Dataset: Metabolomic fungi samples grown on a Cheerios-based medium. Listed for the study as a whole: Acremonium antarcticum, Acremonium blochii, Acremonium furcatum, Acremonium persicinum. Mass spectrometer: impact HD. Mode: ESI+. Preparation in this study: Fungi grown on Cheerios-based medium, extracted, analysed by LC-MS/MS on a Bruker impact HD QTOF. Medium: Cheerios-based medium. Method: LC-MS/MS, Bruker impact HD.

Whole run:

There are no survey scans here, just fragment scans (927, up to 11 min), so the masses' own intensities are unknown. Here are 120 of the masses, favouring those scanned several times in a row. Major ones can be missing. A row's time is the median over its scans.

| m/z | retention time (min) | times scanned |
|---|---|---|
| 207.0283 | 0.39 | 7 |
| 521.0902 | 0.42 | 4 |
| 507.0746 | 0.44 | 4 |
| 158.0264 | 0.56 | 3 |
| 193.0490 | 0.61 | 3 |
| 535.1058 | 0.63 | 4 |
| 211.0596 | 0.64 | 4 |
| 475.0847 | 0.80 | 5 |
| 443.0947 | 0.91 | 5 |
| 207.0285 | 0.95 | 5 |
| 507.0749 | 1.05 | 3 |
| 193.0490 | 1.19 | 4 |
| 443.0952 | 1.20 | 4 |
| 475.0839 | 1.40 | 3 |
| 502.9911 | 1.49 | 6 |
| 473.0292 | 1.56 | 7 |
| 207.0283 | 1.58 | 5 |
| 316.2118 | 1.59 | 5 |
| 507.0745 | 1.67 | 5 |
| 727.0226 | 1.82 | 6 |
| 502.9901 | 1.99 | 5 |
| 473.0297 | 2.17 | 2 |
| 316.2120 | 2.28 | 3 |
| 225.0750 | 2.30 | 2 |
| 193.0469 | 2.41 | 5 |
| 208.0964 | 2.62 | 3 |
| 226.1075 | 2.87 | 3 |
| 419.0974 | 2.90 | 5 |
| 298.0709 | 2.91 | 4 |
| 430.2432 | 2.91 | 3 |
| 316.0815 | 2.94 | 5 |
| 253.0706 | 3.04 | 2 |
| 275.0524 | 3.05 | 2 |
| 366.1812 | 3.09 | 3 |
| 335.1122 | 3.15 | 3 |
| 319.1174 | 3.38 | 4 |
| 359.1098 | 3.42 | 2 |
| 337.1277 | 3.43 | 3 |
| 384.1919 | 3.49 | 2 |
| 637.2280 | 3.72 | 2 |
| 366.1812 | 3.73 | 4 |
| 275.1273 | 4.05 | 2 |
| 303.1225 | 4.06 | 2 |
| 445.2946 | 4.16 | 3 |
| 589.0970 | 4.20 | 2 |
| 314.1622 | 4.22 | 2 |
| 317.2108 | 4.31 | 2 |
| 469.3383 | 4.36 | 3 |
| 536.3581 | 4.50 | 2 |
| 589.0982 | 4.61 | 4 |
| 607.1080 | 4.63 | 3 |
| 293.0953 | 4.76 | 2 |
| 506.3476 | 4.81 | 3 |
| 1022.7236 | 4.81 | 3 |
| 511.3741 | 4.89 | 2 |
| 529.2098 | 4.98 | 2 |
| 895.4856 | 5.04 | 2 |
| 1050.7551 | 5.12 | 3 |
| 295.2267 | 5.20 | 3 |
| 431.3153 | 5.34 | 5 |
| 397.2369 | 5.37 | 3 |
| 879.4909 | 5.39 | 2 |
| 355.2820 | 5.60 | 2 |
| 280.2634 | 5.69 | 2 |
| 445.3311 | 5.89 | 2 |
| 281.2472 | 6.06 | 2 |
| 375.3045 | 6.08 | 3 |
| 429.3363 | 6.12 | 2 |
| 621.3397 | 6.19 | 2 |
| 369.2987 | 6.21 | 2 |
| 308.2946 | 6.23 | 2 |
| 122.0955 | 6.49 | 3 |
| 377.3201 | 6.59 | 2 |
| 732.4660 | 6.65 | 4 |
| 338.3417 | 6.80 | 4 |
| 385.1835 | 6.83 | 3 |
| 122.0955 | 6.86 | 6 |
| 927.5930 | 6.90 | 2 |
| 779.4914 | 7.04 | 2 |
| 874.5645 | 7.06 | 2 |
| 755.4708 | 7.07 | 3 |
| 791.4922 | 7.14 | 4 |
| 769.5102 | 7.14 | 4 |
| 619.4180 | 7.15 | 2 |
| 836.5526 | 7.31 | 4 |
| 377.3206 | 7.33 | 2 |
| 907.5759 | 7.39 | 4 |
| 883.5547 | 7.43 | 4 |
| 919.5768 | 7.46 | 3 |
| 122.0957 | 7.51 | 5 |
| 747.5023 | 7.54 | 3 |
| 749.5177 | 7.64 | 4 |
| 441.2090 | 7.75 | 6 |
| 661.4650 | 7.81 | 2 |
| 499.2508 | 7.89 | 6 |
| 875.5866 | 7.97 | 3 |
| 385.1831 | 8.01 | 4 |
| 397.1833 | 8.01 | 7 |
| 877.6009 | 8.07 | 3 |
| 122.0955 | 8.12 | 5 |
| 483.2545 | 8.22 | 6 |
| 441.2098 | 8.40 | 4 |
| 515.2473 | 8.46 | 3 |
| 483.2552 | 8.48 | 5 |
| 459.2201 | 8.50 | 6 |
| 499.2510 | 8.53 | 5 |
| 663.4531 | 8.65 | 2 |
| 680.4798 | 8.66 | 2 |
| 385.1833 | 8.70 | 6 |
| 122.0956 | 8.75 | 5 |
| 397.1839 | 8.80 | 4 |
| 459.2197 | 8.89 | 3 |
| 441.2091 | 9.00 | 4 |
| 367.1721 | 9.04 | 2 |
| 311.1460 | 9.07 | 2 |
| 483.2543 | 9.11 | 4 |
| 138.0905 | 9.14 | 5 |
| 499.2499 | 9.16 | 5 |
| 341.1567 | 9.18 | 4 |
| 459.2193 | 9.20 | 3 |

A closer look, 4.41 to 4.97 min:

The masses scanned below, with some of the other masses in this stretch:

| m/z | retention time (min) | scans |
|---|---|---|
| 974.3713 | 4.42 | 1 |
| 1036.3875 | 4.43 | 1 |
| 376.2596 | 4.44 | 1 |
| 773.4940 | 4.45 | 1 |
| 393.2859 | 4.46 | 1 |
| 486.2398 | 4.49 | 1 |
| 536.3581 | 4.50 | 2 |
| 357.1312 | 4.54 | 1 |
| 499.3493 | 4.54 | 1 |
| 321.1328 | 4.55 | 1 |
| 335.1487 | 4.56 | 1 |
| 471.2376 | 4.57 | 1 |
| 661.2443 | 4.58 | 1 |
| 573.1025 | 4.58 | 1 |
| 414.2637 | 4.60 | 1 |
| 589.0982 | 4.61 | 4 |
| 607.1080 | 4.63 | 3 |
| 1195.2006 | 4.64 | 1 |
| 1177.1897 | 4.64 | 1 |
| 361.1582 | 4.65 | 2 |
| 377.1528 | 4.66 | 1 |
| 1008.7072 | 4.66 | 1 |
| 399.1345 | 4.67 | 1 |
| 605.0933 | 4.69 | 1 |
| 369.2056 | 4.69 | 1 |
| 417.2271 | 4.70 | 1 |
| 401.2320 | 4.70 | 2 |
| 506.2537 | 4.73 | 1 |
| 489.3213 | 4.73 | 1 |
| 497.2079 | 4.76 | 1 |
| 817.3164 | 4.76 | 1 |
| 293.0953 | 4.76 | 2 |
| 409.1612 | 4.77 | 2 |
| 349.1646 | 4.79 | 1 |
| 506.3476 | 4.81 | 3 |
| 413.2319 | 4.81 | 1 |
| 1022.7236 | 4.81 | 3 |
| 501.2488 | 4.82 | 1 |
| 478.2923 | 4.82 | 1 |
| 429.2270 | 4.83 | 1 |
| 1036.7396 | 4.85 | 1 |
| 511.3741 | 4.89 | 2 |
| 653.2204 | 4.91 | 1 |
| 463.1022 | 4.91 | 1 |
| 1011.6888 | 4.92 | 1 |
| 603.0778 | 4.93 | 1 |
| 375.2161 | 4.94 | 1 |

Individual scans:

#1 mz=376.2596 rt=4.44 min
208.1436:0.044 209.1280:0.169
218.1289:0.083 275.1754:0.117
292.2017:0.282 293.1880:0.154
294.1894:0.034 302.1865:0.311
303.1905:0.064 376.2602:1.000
The ion is C21H34N3O3+.
Assigned peaks: 208.1436 C11H18N3O+; 209.1280 C11H17N2O2+; 218.1289 C12H16N3O+; 275.1754 C16H23N2O2+; 292.2017 C16H26N3O2+ (loss of C5H8O); 376.2602 C21H34N3O3+ precursor

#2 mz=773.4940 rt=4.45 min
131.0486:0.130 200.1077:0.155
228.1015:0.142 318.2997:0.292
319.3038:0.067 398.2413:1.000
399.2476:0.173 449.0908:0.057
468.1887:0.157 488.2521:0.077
Tentatively CC(C)(C)C(=O)Nc1cc(NC(=O)C(C)(C)C)cc(NC(=O)C(C)(C)C)c1 (C21H33N3O3, [2M+Na]+). This ion alone may not settle the call.
Assigned peaks: 131.0486 C9H7O+; 228.1015 C14H14NO2+; 318.2997 C18H40NO3+

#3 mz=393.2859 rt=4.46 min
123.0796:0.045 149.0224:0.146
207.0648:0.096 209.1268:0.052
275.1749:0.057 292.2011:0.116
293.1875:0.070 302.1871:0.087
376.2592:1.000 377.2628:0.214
Appears at about the same time as scan 2, and the two masses fit one molecule, C21H33N3O3, as [2M+Na]+ there and [M+NH4]+ here. Tentatively CC(C)(C)C(=O)Nc1cc(NC(=O)C(C)(C)C)cc(NC(=O)C(C)(C)C)c1 (C21H33N3O3, [M+NH4]+). Likely class: Benzene and substituted derivatives.
Ranked candidates for C21H33N3O3 [M+NH4]+: CC(C)(C)C(=O)Nc1cc(NC(=O)C(C)(C)C)cc(NC(=O)C(C)(C)C)c1 (0.62); N-[3,5-bis(2-methylbutanoylamino)phenyl]-2-methylbutanamide, CCC(C)C(=O)Nc1cc(NC(=O)C(C)CC)cc(NC(=O)C(C)CC)c1 (0.05); not listed (0.33)
Assigned peaks: 123.0796 C8H11O+; 149.0224 C8H5O3+; 209.1268 C11H17N2O2+; 275.1749 C16H23N2O2+; 292.2011 C16H26N3O2+; 376.2592 C21H34N3O3+ (loss of NH3)

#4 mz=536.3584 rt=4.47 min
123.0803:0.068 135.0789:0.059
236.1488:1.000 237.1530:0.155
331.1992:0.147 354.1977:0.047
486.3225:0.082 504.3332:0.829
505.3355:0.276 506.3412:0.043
Ion formula probably C30H50NO7+. This spectrum alone may not be enough to confirm it.

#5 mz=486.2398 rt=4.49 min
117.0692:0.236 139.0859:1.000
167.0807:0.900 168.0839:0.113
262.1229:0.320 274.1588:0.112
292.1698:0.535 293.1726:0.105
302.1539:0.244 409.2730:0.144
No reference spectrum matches. Formula: undetermined. Small ions: 117.0692 C9H9+.

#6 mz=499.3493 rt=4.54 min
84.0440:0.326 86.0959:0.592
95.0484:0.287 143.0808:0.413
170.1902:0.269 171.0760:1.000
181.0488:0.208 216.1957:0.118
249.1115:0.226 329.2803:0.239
Likely formula C25H46N4O6 ([M+H]+, ion C25H47N4O6+).
Assigned peaks: 84.0440 C4H6NO+; 86.0959 C5H12N+; 95.0484 C6H7O+; 143.0808 C6H11N2O2+; 170.1902 C11H24N+; 171.0760 C7H11N2O3+; 181.0488 C9H9O4+; 216.1957 C12H26NO2+; 329.2803 C18H37N2O3+

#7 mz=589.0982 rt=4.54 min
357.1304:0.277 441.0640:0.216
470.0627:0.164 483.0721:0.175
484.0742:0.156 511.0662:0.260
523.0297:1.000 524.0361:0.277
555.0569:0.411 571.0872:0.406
Likely formula C30H20O13 ([M+H]+, ion C30H21O13+).
Ranked candidates for C30H22O14 [M+H-H2O]+: Xanthoepocin 130120, COC12OC1(C13OC1(OC)C(=O)c1cc4cc(C)oc(=O)c4c(O)c1C3O)C(O)c1c(cc3cc(C)oc(=O)c3c1O)C2=O (0.16); not listed (0.84)
Assigned peaks: 470.0627 C26H14O9+•; 511.0662 C28H15O10+ (loss of C2H6O3); 571.0872 C30H19O12+ (loss of H2O)

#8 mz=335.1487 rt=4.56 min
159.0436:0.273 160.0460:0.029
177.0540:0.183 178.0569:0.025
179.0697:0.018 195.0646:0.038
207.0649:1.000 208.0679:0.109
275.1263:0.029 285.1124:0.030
[M+H]+ of C18H22O6; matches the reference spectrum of COC(=O)CCC(C)=CCc1c(O)c2c(c(C)c1OC)COC2=O.
Assigned peaks: 159.0436 C10H7O2+; 177.0540 C10H9O3+; 179.0697 C10H11O3+; 195.0646 C10H11O4+ from *c1c(O)c2c(c(C)c1OC)COC2=O; 207.0649 C11H11O4+ from *Cc1c(O)c2c(c(C)c1OC)COC2=O; 275.1263 C16H19O4+ from *CCC(C)=CCc1c(O)c2c(c(C)c1OC)COC2=O; 285.1124 C17H17O4+

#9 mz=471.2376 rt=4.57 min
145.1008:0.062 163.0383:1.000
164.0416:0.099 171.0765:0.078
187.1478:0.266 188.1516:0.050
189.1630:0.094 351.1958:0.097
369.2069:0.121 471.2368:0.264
The ion is C27H35O7+. Likely class: Benzofurans.
Assigned peaks: 145.1008 C11H13+; 163.0383 C9H7O3+; 187.1478 C14H19+; 189.1630 C14H21+; 351.1958 C23H27O3+; 471.2368 C27H35O7+ precursor

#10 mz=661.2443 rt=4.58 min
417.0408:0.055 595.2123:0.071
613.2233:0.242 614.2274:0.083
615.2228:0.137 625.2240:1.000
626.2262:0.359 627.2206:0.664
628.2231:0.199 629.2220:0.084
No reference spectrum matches. Candidate ion formulas, none certain: C36H36F3N4O3S+, score 0.20.

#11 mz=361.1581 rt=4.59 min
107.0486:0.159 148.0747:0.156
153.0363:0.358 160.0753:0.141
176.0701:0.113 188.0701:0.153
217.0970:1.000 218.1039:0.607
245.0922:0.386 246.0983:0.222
Formula C19H24N2O3S, ion [M+H]+. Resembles Fusaperazine E (CC(C)=CCOc1ccc(C=C2C(=O)N(C)C(SC)C(=O)N2C)cc1) but not peak for peak; possibly an isomer.
Assigned peaks: 107.0486 C7H7O+; 148.0747 C9H10NO+; 153.0363 C8H9OS+; 160.0753 C10H10NO+; 176.0701 C10H10NO2+; 188.0701 C11H10NO2+; 217.0970 C12H13N2O2+; 218.1039 C12H14N2O2+•; 245.0922 C13H13N2O3+; 246.0983 C13H14N2O3+•

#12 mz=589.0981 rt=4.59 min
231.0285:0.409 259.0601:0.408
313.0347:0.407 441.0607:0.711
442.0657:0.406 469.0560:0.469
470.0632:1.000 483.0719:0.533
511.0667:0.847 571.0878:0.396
The ion is C30H21O13+.
Assigned peaks: 231.0285 C12H7O5+; 259.0601 C14H11O5+; 313.0347 C16H9O7+; 441.0607 C25H13O8+; 442.0657 C25H14O8+•; 470.0632 C26H14O9+•; 511.0667 C28H15O10+ (loss of C2H6O3); 571.0878 C30H19O12+ (loss of H2O)

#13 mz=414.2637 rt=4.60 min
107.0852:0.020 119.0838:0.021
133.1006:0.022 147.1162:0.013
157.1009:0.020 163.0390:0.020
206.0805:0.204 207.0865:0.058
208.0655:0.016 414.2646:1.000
Likely formula C25H35NO4 ([M+H]+, ion C25H36NO4+).
Assigned peaks: 107.0852 C8H11+; 133.1006 C10H13+; 147.1162 C11H15+; 157.1009 C12H13+; 163.0390 C9H7O3+; 206.0805 C11H12NO3+; 414.2646 C25H36NO4+ precursor

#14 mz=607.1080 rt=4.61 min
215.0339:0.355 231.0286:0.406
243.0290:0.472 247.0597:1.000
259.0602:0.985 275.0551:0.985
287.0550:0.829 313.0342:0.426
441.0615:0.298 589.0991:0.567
[M+H]+ of C30H22O14. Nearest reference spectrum Xanthoepocin 130120, COC12OC1(C13OC1(OC)C(=O)c1cc4cc(C)oc(=O)c4c(O)c1C3O)C(O)c1c(cc3cc(C)oc(=O)c3c1O)C2=O; the fit is partial, so an isomer is as likely.
Assigned peaks: 215.0339 C12H7O4+; 231.0286 C12H7O5+; 243.0290 C13H7O5+; 247.0597 C13H11O5+; 259.0602 C14H11O5+; 275.0551 C14H11O6+; 287.0550 C15H11O6+; 313.0342 C16H9O7+

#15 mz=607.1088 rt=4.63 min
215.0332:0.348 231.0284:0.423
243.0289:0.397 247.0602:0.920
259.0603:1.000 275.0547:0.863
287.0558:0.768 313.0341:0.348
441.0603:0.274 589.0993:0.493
[M+H]+ of C30H22O14. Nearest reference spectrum Xanthoepocin 130120, COC12OC1(C13OC1(OC)C(=O)c1cc4cc(C)oc(=O)c4c(O)c1C3O)C(O)c1c(cc3cc(C)oc(=O)c3c1O)C2=O; the fit is partial, so an isomer is as likely.
Assigned peaks: 215.0332 C12H7O4+; 231.0284 C12H7O5+; 243.0289 C13H7O5+; 247.0602 C13H11O5+; 259.0603 C14H11O5+; 275.0547 C14H11O6+; 313.0341 C16H9O7+; 441.0603 C25H13O8+

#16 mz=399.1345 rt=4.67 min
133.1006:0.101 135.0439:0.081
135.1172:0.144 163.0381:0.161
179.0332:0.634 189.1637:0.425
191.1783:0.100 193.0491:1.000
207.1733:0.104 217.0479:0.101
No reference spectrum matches. Formula: undetermined. Small ions: 133.1006 C10H13+.

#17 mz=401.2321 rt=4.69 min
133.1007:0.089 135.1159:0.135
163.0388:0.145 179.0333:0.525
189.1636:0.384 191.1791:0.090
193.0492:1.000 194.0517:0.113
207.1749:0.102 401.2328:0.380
Likely formula C24H32O5 ([M+H]+, ion C24H33O5+).
Assigned peaks: 133.1007 C10H13+; 135.1159 C10H15+; 163.0388 C9H7O3+; 179.0333 C9H7O4+; 189.1636 C14H21+; 191.1791 C14H23+; 193.0492 C10H9O4+; 401.2328 C24H33O5+ precursor

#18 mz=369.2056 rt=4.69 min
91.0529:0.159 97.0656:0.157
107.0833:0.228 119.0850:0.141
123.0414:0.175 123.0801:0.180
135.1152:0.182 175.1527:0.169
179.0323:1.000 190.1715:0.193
The ion is C23H29O4+.
Assigned peaks: 91.0529 C7H7+; 119.0850 C9H11+; 123.0801 C8H11O+; 179.0323 C9H7O4+; 190.1715 C14H22+•

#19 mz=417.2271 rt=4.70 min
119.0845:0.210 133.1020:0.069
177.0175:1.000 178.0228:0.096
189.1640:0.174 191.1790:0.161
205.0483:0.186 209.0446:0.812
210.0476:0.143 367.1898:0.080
Likely formula C24H32O6 ([M+H]+, ion C24H33O6+).
Ranked candidates for C24H32O6 [M+H]+: Stachartin G, COC1OC(=O)c2c1cc(O)c1c2OC2(C1)C(C)CCC1C(C)(C)C(O)CCC12C (0.26); not listed (0.74)
Assigned peaks: 119.0845 C9H11+; 177.0175 C9H5O4+; 189.1640 C14H21+; 191.1790 C14H23+; 205.0483 C11H9O4+; 209.0446 C10H9O5+; 367.1898 C23H27O4+

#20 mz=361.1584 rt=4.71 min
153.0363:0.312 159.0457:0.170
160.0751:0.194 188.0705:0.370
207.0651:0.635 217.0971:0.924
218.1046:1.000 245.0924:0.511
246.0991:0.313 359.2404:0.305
Likely Fusaperazine E, CSC1C(=O)N(C)C(=Cc2ccc(OCC=C(C)C)cc2)C(=O)N1C (C19H24N2O3S, [M+H]+).
Ranked candidates for C19H24N2O3S [M+H]+: Fusaperazine E, CSC1C(=O)N(C)C(=Cc2ccc(OCC=C(C)C)cc2)C(=O)N1C (0.81); not listed (0.19)
Assigned peaks: 153.0363 C8H9OS+; 160.0751 C10H10NO+; 188.0705 C11H10NO2+; 217.0971 C12H13N2O2+; 218.1046 C12H14N2O2+•; 245.0924 C13H13N2O3+; 246.0991 C13H14N2O3+•

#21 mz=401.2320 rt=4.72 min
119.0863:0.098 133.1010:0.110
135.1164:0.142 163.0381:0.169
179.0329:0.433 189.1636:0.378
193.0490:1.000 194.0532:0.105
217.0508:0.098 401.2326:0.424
Likely formula C24H32O5 ([M+H]+, ion C24H33O5+).
Assigned peaks: 133.1010 C10H13+; 135.1164 C10H15+; 163.0381 C9H7O3+; 179.0329 C9H7O4+; 189.1636 C14H21+; 193.0490 C10H9O4+; 401.2326 C24H33O5+ precursor

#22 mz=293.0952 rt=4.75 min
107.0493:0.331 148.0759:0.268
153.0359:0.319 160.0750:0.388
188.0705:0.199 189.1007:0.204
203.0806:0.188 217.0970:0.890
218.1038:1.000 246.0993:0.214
Likely formula C14H16N2O3S ([M+H]+, ion C14H17N2O3S+). Likely class: Carboxylic acids and derivatives.
Ranked candidates for C14H16N2O3S [M+H]+: CSC1C(=O)N(C)C(=Cc2ccc(O)cc2)C(=O)N1C (in silico) (0.15); not listed (0.85)
Assigned peaks: 107.0493 C7H7O+; 148.0759 C9H10NO+; 153.0359 C8H9OS+; 160.0750 C10H10NO+; 188.0705 C11H10NO2+; 189.1007 C11H13N2O+; 203.0806 C11H11N2O2+ (loss of C3H6OS); 217.0970 C12H13N2O2+ (loss of C2H4OS); 218.1038 C12H14N2O2+•; 246.0993 C13H14N2O3+•

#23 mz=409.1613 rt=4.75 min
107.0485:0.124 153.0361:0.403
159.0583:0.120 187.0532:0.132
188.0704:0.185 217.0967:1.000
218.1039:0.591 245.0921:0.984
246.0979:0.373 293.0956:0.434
Tentatively bis(methylthio)silvatin, CSC1C(=O)N(C)C(Cc2ccc(OCC=C(C)C)cc2)(SC)C(=O)N1C or a related isomer (C20H28N2O3S2, [M+H]+). Likely class: Carboxylic acids and derivatives.
Assigned peaks: 107.0485 C7H7O+; 153.0361 C8H9OS+; 159.0583 C6H11N2OS+; 188.0704 C11H10NO2+; 217.0967 C12H13N2O2+; 218.1039 C12H14N2O2+•; 245.0921 C13H13N2O3+; 293.0956 C14H17N2O3S+

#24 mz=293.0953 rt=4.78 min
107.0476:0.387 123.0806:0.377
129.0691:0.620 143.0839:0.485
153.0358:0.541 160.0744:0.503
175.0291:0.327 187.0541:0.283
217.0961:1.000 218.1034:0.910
Ion formula probably C14H17N2O3S+.
Assigned peaks: 123.0806 C8H11O+; 129.0691 C10H9+; 153.0358 C8H9OS+; 160.0744 C10H10NO+; 217.0961 C12H13N2O2+ (loss of C2H4OS); 218.1034 C12H14N2O2+•

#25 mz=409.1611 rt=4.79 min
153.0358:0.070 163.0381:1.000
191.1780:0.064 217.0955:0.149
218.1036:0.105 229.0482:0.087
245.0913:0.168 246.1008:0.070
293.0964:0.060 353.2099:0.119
Tentatively bis(methylthio)silvatin, CSC1C(=O)N(C)C(Cc2ccc(OCC=C(C)C)cc2)(SC)C(=O)N1C or a related isomer (C20H28N2O3S2, [M+H]+). This scan alone may not settle the call.
Assigned peaks: 153.0358 C8H9OS+; 163.0381 C9H7O3+; 191.1780 C14H23+; 217.0955 C12H13N2O2+; 218.1036 C12H14N2O2+•; 245.0913 C13H13N2O3+; 293.0964 C11H21N2O3S2+

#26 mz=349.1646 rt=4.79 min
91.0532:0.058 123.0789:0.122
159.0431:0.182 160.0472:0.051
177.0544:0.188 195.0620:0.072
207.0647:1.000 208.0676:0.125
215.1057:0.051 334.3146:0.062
Likely formula C19H24O6 ([M+H]+, ion C19H25O6+).
Ranked candidates for C19H24O6 [M+H]+: Mycophenolic acid ethyl ester, CCOC(=O)CCC(C)=CCc1c(O)c2c(c(C)c1OC)COC2=O (0.40); COC(=O)CC(C)C(C)=CCc1c(O)c2c(c(C)c1OC)COC2=O (0.07); CCC(CC(C)=CCc1c(O)c2c(c(C)c1OC)COC2=O)C(=O)O (0.05); COc1c(C)c2c(c(O)c1CC=C(C)C(C)C(C)C(=O)O)C(=O)OC2 (0.03); COC(=O)C(C)CC(C)=CCc1c(O)c2c(c(C)c1OC)COC2=O (0.03); not listed (0.42)
Assigned peaks: 91.0532 C7H7+; 159.0431 C10H7O2+; 177.0544 C10H9O3+; 207.0647 C11H11O4+; 215.1057 C14H15O2+

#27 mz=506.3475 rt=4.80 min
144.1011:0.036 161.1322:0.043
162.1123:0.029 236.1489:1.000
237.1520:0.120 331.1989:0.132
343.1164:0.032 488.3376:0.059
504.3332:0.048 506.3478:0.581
Fragments are those of a lyso-DGTS or lyso-DGTA betaine lipid. Mass fits LDGTS 19:5, C29H47NO6, as [M+H]+. The chain is known only by its carbons and double bonds.
Assigned peaks: 161.1322 C12H17+; 236.1489 C10H22NO5+; 488.3376 C29H46NO5+ (loss of H2O); 506.3478 C29H48NO6+ precursor

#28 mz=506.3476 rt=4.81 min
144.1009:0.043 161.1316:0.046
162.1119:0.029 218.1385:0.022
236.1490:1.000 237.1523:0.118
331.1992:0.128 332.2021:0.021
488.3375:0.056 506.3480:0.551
Lipid: LDGTS 19:5 (C29H47NO6, [M+H]+). The chain is known only by its carbons and double bonds.
Assigned peaks: 144.1009 C7H14NO2+; 161.1316 C12H17+; 236.1490 C10H22NO5+; 488.3375 C29H46NO5+ (loss of H2O); 506.3480 C29H48NO6+ precursor

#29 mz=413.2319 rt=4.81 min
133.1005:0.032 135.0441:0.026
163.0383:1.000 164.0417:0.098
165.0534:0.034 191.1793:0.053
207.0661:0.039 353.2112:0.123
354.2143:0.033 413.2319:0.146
The ion is C25H33O5+.
Assigned peaks: 163.0383 C9H7O3+; 191.1793 C14H23+; 353.2112 C23H29O3+ (loss of C2H4O2); 413.2319 C25H33O5+ precursor

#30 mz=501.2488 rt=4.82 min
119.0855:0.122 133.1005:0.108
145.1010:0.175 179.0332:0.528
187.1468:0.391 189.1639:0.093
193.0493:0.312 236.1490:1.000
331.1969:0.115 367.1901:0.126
Likely formula C28H36O8 ([M+H]+, ion C28H37O8+).
Assigned peaks: 119.0855 C9H11+; 133.1005 C10H13+; 145.1010 C11H13+; 179.0332 C9H7O4+; 187.1468 C14H19+; 189.1639 C14H21+; 193.0493 C10H9O4+; 367.1901 C23H27O4+

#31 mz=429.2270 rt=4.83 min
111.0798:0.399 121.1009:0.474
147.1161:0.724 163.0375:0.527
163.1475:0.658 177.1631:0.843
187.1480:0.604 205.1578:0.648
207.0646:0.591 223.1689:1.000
Likely formula C25H32O6 ([M+H]+, ion C25H33O6+).
Assigned peaks: 111.0798 C7H11O+; 121.1009 C9H13+; 147.1161 C11H15+; 163.0375 C9H7O3+; 163.1475 C12H19+; 177.1631 C13H21+; 187.1480 C14H19+; 205.1578 C14H21O+; 207.0646 C11H11O4+; 223.1689 C14H23O2+

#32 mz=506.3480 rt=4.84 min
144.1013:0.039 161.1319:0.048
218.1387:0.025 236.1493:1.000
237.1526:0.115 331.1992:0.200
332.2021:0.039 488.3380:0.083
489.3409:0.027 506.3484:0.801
LDGTS 19:5, C29H47NO6, [M+H]+; lyso-DGTS or lyso-DGTA betaine lipid by its class-specific fragments. Double-bond position and branching are not determined.
Assigned peaks: 161.1319 C12H17+; 236.1493 C10H22NO5+; 506.3484 C29H48NO6+ precursor

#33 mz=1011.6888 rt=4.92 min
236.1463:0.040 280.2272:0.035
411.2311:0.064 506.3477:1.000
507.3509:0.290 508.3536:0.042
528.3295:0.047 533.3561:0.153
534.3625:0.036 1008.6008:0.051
The ion is C58H95N2O12+.
Assigned peaks: 506.3477 C29H48NO6+

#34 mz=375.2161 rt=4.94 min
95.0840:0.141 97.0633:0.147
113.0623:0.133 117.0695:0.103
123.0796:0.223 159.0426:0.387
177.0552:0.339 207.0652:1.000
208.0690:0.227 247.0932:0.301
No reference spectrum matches. Formula: undetermined. Small ions: 117.0695 C9H9+.

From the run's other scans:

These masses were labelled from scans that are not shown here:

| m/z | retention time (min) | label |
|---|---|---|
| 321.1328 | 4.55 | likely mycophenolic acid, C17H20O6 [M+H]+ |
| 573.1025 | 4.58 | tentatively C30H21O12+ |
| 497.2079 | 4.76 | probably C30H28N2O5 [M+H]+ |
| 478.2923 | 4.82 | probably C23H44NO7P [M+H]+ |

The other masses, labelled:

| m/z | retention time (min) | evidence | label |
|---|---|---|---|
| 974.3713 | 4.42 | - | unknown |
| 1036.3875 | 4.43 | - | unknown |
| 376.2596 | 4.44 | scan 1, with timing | probably [M+H]+ of the molecule that gives 393.2859 (C21H33N3O3), usually a lab contaminant |
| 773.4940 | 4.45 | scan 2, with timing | probably [2M+Na]+ of the molecule that gives 393.2859 (C21H33N3O3), usually a lab contaminant |
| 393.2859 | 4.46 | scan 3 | tentatively CC(C)(C)C(=O)Nc1cc(NC(=O)C(C)(C)C)cc(NC(=O)C(C)(C)C)c1, C21H33N3O3 [M+NH4]+, usually a lab contaminant |
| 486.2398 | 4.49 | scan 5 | unknown |
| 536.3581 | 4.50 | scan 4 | tentatively C30H50NO7+ |
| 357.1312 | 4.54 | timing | probably [M+Na]+ of the molecule that gives 335.1487 (putatively COC(=O)CCC(C)=CCc1c(O)c2c(c(C)c1OC)COC2=O) |
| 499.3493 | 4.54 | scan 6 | probably C25H46N4O6 [M+H]+ |
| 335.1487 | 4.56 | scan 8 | putatively COC(=O)CCC(C)=CCc1c(O)c2c(c(C)c1OC)COC2=O, C18H22O6 [M+H]+ |
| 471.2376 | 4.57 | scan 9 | C27H35O7+ |
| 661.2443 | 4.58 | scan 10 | unknown |
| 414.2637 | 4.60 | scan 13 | probably C25H35NO4 [M+H]+ |
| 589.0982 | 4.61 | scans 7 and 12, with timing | probably [M+H-H2O]+ of the molecule that gives 607.1080 (tentatively Xanthoepocin 130120 or an isomer) |
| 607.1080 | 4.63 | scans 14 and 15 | tentatively Xanthoepocin 130120 or an isomer, C30H22O14 [M+H]+ |
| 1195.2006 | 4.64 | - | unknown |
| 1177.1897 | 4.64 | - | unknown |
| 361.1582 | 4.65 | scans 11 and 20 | likely Fusaperazine E, C19H24N2O3S [M+H]+ |
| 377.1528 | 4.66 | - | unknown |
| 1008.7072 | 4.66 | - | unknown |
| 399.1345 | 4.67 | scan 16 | unknown |
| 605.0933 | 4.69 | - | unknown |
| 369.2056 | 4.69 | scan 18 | C23H29O4+ |
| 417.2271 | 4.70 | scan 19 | probably C24H32O6 [M+H]+ |
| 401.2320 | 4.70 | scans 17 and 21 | probably C24H32O5 [M+H]+ |
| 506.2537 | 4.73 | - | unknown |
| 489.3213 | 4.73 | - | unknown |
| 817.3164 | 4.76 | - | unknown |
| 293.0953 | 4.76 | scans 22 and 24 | probably C14H16N2O3S [M+H]+ |
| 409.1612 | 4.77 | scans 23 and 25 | tentatively bis(methylthio)silvatin or an isomer, C20H28N2O3S2 [M+H]+ |
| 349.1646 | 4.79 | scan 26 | probably C19H24O6 [M+H]+ |
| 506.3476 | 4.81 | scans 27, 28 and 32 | LDGTS 19:5, C29H47NO6 [M+H]+ |
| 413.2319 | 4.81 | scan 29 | C25H33O5+ |
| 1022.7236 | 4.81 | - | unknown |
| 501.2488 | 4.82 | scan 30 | probably C28H36O8 [M+H]+ |
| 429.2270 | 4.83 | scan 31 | probably C25H32O6 [M+H]+ |
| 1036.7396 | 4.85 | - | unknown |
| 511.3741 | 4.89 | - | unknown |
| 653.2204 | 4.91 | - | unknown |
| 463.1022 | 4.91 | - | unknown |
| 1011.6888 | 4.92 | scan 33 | C58H95N2O12+ |
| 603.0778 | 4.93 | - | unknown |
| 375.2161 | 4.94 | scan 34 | unknown |

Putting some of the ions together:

- At 4.46 min, 3 masses probably come from one molecule, tentatively CC(C)(C)C(=O)Nc1cc(NC(=O)C(C)(C)C)cc(NC(=O)C(C)(C)C)c1 (C21H33N3O3), usually a lab contaminant: 393.2859 [M+NH4]+, 376.2596 [M+H]+ and 773.4940 [2M+Na]+.
- At 4.56 min, 2 masses probably come from one molecule, putatively COC(=O)CCC(C)=CCc1c(O)c2c(c(C)c1OC)COC2=O (C18H22O6): 335.1487 [M+H]+ and 357.1312 [M+Na]+.
- At 4.63 min, 2 masses probably come from one molecule, tentatively Xanthoepocin 130120 or an isomer (C30H22O14): 607.1080 [M+H]+ and 589.0982 [M+H-H2O]+.